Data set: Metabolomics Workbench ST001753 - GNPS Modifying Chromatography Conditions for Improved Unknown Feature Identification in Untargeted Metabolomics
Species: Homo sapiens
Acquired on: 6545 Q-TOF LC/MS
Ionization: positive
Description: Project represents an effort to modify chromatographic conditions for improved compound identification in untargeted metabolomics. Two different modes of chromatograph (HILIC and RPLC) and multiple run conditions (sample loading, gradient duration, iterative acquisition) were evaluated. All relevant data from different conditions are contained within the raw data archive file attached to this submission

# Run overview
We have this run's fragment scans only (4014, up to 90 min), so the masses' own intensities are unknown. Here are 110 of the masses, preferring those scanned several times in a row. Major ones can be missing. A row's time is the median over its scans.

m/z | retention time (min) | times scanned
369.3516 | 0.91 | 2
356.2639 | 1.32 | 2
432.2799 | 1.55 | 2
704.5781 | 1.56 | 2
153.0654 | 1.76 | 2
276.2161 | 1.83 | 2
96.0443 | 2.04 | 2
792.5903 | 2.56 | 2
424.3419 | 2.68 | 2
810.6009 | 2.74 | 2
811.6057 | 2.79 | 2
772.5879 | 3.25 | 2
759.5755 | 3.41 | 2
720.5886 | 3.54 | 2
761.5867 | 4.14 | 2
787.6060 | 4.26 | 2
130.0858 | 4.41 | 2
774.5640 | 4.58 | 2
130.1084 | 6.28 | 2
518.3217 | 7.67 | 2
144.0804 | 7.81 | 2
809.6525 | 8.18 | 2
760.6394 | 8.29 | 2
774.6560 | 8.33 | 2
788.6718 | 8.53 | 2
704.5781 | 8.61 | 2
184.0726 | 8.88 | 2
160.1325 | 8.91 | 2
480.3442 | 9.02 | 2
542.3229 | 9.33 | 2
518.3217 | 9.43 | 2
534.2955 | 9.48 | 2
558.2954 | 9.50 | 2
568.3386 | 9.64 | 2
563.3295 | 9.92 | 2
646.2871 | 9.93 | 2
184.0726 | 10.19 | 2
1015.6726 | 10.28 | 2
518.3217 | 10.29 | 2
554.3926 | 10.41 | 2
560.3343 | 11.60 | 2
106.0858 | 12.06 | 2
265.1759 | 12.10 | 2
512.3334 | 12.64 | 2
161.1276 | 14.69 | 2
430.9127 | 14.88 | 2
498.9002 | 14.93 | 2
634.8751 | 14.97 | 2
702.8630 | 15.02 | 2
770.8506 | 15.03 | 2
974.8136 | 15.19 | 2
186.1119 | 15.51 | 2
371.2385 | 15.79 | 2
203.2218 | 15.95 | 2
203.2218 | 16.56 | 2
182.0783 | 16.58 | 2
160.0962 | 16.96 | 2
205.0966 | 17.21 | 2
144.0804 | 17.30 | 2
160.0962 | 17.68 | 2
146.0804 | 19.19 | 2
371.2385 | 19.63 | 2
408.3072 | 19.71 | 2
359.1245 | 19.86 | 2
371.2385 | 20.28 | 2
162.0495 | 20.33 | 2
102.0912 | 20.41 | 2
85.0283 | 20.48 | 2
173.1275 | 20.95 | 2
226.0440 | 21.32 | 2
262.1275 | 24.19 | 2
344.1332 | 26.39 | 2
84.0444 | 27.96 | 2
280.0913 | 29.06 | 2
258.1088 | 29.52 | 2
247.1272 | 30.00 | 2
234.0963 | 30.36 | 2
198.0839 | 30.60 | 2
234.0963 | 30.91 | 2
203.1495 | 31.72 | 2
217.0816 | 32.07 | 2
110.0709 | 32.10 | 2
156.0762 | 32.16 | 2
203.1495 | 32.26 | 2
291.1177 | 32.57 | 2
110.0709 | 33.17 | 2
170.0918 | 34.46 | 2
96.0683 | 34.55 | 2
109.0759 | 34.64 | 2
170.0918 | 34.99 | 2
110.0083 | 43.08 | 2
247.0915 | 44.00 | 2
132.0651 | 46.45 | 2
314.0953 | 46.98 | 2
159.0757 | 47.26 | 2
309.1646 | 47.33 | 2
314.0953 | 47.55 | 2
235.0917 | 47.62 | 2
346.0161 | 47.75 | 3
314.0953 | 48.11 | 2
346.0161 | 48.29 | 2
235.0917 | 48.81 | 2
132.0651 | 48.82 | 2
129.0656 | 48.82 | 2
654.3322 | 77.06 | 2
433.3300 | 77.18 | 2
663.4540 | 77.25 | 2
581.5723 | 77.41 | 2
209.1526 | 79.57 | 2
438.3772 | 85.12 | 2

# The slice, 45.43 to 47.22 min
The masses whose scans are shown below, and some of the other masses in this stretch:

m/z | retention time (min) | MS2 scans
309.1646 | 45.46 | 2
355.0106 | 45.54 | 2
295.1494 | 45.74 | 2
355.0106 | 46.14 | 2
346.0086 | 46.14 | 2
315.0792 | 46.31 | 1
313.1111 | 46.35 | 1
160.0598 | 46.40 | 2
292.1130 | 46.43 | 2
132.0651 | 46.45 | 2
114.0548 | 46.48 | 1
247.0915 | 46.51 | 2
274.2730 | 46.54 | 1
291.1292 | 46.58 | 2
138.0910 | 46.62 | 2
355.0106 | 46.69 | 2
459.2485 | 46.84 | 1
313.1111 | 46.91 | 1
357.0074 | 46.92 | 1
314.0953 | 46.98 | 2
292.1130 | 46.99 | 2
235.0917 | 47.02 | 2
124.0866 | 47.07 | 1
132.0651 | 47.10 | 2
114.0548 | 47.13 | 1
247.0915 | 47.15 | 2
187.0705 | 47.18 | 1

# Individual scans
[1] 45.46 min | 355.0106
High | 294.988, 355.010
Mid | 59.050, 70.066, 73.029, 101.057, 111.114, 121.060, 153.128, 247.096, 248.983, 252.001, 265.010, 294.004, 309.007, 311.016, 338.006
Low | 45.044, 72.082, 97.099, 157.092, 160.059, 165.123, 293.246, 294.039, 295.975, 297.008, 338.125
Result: Low-mass fragments fit 153.128 C10H17O+, 70.066 C4H8N+, 59.050 C3H7O+. Commonly read as 70.066 (proline immonium), though other structures fit. No confident formula. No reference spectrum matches.

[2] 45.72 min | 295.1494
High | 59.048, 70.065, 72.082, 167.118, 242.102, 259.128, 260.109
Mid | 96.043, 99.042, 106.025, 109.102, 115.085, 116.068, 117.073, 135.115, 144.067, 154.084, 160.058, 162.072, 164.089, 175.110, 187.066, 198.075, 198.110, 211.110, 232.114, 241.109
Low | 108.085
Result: Mass differences fit 2 H2O to 259.128. Low-mass fragments fit 109.102 C8H13+, 72.082 C4H10N+, 70.065 C4H8N+, 59.048 C3H7O+. Commonly read as 70.065 (proline immonium), though other structures fit. No confident formula. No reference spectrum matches.

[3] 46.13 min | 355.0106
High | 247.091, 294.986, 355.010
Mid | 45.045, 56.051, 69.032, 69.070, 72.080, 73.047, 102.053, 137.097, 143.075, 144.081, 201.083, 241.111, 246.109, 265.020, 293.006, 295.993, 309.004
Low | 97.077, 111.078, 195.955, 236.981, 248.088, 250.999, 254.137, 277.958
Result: Mass differences fit CH2O2 to 309.004. Tentative composition C15H10ClF2N2O2S+. Confidence 0.64.
Structure candidates for C15H9ClF2N2O2S [M+H]+, most likely first:
  O=C(O)CSc1nc2cc(-c3cc(F)cc(F)c3)c(Cl)cc2[nH]1 (14%)
  O=C(O)CSc1nc2cc(-c3ccc(F)cc3F)c(Cl)cc2[nH]1 (3%)
  none of these (83%)

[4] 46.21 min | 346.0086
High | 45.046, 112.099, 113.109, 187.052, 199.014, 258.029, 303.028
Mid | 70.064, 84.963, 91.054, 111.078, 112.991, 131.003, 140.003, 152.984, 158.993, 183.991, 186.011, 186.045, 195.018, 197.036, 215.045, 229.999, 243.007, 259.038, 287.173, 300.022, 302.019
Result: Low-mass fragments fit 91.054 C7H7+. No confident formula. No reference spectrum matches.

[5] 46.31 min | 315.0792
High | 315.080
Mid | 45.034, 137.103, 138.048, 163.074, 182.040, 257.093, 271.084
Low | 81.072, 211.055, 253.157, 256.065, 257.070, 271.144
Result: Tentative composition C10H16N2NaO8+.

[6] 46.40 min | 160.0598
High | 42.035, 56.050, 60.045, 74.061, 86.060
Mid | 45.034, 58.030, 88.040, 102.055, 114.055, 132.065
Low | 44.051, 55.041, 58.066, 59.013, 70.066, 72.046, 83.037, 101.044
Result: The ion is C6H10NO4+. Confidence 0.99.

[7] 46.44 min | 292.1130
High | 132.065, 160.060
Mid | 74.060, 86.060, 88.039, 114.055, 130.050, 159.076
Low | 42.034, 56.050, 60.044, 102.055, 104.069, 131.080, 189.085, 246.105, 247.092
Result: Tentatively NC(=O)CN(CCN(CC(=O)O)CC(=O)O)CC(=O)O or a related isomer (C10H17N3O7, [M+H]+). Confidence 0.51. Class: Carboxylic acids and derivatives.
Structure candidates for C10H17N3O7 [M+H]+, most likely first:
  NC(=O)CN(CCN(CC(=O)O)CC(=O)O)CC(=O)O (40%)
  none of these (60%)

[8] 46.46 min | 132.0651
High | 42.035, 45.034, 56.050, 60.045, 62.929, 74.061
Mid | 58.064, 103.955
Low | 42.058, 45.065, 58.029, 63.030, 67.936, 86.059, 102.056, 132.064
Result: The ion is C5H10NO3+. Confidence 0.95.

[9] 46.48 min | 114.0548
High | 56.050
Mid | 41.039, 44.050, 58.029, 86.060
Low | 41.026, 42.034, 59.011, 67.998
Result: The ion is C5H8NO2+. Possibly formed in the source. Confidence 0.91.

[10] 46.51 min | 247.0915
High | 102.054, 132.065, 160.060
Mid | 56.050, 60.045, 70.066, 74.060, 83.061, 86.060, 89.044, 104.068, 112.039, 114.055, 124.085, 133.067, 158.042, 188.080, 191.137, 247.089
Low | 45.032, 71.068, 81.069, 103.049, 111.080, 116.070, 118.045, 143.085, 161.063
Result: The ion is C9H15N2O6+. Confidence 1.00.
Structure candidates, most likely first:
  O=C(O)CN(CO)CCN(CC(=O)O)CC(=O)O as [M+H-H2O]+ (17%)
  C=[N+](CCN(CC(=O)O)CC(=O)O)CC(=O)O as [M]+ (6%)
  none of these (77%)

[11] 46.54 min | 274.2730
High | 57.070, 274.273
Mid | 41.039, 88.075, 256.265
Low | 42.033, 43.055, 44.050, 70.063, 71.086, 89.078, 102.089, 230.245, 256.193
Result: The ion is C16H36NO2+. Confidence 1.00.

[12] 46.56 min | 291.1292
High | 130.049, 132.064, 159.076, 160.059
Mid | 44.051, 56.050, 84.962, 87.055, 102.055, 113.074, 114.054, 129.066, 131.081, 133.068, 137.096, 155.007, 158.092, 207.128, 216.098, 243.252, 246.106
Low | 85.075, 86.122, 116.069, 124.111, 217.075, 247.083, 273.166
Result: Tentatively NC(=O)CN(CCN(CC(=O)O)CC(=O)O)CC(N)=O or a related isomer (C10H18N4O6, [M+H]+). Confidence 0.51.
Structure candidates for C10H18N4O6 [M+H]+, most likely first:
  NC(=O)CN(CCN(CC(=O)O)CC(=O)O)CC(N)=O (43%)
  NC(=O)CN(CCN(CC(N)=O)CC(=O)O)CC(=O)O (15%)
  NC(=O)CN(CCN(CNC=O)CC(=O)O)COC=O (4%)
  none of these (38%)

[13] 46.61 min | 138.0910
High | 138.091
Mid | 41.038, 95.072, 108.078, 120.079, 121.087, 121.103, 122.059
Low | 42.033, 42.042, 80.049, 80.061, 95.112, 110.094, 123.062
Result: Ion C8H12NO+, likely [M+H]+ of C8H11NO; structure open.

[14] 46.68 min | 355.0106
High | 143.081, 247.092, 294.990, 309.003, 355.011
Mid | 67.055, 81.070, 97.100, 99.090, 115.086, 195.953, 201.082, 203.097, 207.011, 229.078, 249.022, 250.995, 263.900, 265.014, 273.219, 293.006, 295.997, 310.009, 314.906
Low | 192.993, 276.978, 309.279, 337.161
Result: Mass differences fit C2H4O2 to 294.990. Low-mass fragments fit 143.081 C6H11N2O2+, 115.086 C5H11N2O+, 81.070 C6H9+, 67.055 C5H7+. No confident formula. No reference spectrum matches.

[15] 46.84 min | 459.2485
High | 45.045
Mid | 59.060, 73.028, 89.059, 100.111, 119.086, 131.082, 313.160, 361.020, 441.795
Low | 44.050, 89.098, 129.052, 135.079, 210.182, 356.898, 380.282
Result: Low-mass fragments fit 119.086 C9H11+, 89.059 C4H9O2+, 73.028 C3H5O2+, 59.060 C2H7N2+. Commonly read as 89.059 (polyethylene glycol unit), though other structures fit. Candidate ion formulas, none certain: C25H35N2O6+, score 0.27. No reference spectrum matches.

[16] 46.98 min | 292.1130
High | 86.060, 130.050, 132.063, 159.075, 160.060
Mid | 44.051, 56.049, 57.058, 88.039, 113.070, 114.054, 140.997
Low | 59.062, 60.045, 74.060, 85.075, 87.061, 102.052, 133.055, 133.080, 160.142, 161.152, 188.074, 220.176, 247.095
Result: Tentatively NC(=O)CN(CCN(CC(=O)O)CC(=O)O)CC(=O)O or a related isomer (C10H17N3O7, [M+H]+). Confidence 0.51.
Structure candidates for C10H17N3O7 [M+H]+, most likely first:
  NC(=O)CN(CCN(CC(=O)O)CC(=O)O)CC(=O)O (39%)
  none of these (61%)

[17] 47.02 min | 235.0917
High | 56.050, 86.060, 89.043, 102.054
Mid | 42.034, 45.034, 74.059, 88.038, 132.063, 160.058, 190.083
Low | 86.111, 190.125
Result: Tentatively Ethylenediaminetriacetic acid, O=C(O)CNCCN(CC(=O)O)CC(=O)O or a related isomer (C8H14N2O6, [M+H]+). Confidence 0.51. Class: Carboxylic acids and derivatives.
Structure candidates for C8H14N2O6 [M+H]+, most likely first:
  Ethylenediaminetriacetic acid, O=C(O)CNCCN(CC(=O)O)CC(=O)O (38%)
  none of these (62%)

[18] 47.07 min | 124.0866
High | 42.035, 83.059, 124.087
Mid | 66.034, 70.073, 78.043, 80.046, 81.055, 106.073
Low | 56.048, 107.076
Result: Low-mass fragments fit 83.059 C4H7N2+, 66.034 C4H4N+. No confident formula. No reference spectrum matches.

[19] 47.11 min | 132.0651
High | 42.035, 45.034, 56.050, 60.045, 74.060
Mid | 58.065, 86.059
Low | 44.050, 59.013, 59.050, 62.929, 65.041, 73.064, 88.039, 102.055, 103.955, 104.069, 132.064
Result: The ion is C5H10NO3+. Confidence 0.95.

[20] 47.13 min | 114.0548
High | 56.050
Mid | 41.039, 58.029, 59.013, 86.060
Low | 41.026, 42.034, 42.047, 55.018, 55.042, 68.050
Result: Mass differences fit CO to 86.060. Ion C5H8NO2+, likely [M+H]+ of C5H7NO2; structure open. Confidence 0.87.
Structure candidates for C5H7NO2 [M+H]+, most likely first:
  N-Methylsuccinimide, CN1C(=O)CCC1=O (18%)
  2-ethylidene-1,3-oxazolidin-4-one, CC=C1NC(=O)CO1 (3%)
  none of these (79%)

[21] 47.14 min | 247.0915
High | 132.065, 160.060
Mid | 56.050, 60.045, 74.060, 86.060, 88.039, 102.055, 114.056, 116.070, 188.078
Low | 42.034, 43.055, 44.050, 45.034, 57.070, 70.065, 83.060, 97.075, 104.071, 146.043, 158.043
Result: The ion is C9H15N2O6+. Confidence 1.00. Class: Carboxylic acids and derivatives.
Structure candidates, most likely first:
  O=C(O)CN(CO)CCN(CC(=O)O)CC(=O)O as [M+H-H2O]+ (17%)
  C=[N+](CCN(CC(=O)O)CC(=O)O)CC(=O)O as [M]+ (6%)
  none of these (77%)

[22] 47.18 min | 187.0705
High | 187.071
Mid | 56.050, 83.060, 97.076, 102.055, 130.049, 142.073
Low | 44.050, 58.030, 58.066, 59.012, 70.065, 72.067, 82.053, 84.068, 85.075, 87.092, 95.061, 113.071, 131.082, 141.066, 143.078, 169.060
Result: The ion is C7H11N2O4+. Confidence 0.99. Class: Carboxylic acids and derivatives.

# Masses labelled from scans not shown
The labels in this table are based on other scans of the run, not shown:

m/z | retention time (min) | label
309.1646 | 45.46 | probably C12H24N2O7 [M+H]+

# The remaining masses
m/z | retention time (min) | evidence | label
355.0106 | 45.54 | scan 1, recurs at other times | no label (perhaps background, or a peak's tail)
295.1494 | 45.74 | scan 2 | no label
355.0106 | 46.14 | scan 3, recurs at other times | tentatively C15H10ClF2N2O2S+ (perhaps background, or a peak's tail)
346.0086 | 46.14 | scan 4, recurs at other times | no label (perhaps background, or a peak's tail)
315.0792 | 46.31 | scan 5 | tentatively C10H16N2NaO8+
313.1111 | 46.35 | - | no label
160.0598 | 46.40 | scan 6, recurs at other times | C6H10NO4+ (perhaps background, or a peak's tail)
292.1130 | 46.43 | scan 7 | tentatively NC(=O)CN(CCN(CC(=O)O)CC(=O)O)CC(=O)O or an isomer, C10H17N3O7 [M+H]+, usually a lab contaminant
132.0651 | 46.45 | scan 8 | C5H10NO3+
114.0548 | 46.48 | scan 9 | C5H8NO2+
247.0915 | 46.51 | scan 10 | C9H15N2O6+
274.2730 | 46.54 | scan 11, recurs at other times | C16H36NO2+ (perhaps background, or a peak's tail)
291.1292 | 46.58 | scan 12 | tentatively NC(=O)CN(CCN(CC(=O)O)CC(=O)O)CC(N)=O or an isomer, C10H18N4O6 [M+H]+
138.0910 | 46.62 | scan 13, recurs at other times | probably C8H11NO [M+H]+ (perhaps background, or a peak's tail)
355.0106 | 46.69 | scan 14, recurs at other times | no label (perhaps background, or a peak's tail)
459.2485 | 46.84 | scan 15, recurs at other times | no label (perhaps background, or a peak's tail)
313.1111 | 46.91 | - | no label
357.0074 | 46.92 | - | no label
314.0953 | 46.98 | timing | probably [M+Na]+ of the molecule that gives 292.1130 (tentatively NC(=O)CN(CCN(CC(=O)O)CC(=O)O)CC(=O)O or an isomer), usually a lab contaminant
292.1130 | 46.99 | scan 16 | tentatively NC(=O)CN(CCN(CC(=O)O)CC(=O)O)CC(=O)O or an isomer, C10H17N3O7 [M+H]+, usually a lab contaminant
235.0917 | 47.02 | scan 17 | tentatively Ethylenediaminetriacetic acid or an isomer, C8H14N2O6 [M+H]+
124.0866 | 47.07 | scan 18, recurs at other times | no label (perhaps background, or a peak's tail)
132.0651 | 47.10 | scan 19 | C5H10NO3+
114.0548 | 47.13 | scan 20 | probably C5H7NO2 [M+H]+
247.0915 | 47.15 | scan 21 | C9H15N2O6+
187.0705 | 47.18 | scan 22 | C7H11N2O4+

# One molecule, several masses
- At 46.99 min, 2 masses probably come from one molecule, tentatively NC(=O)CN(CCN(CC(=O)O)CC(=O)O)CC(=O)O or an isomer (C10H17N3O7), usually a lab contaminant: 292.1130 [M+H]+ and 314.0953 [M+Na]+.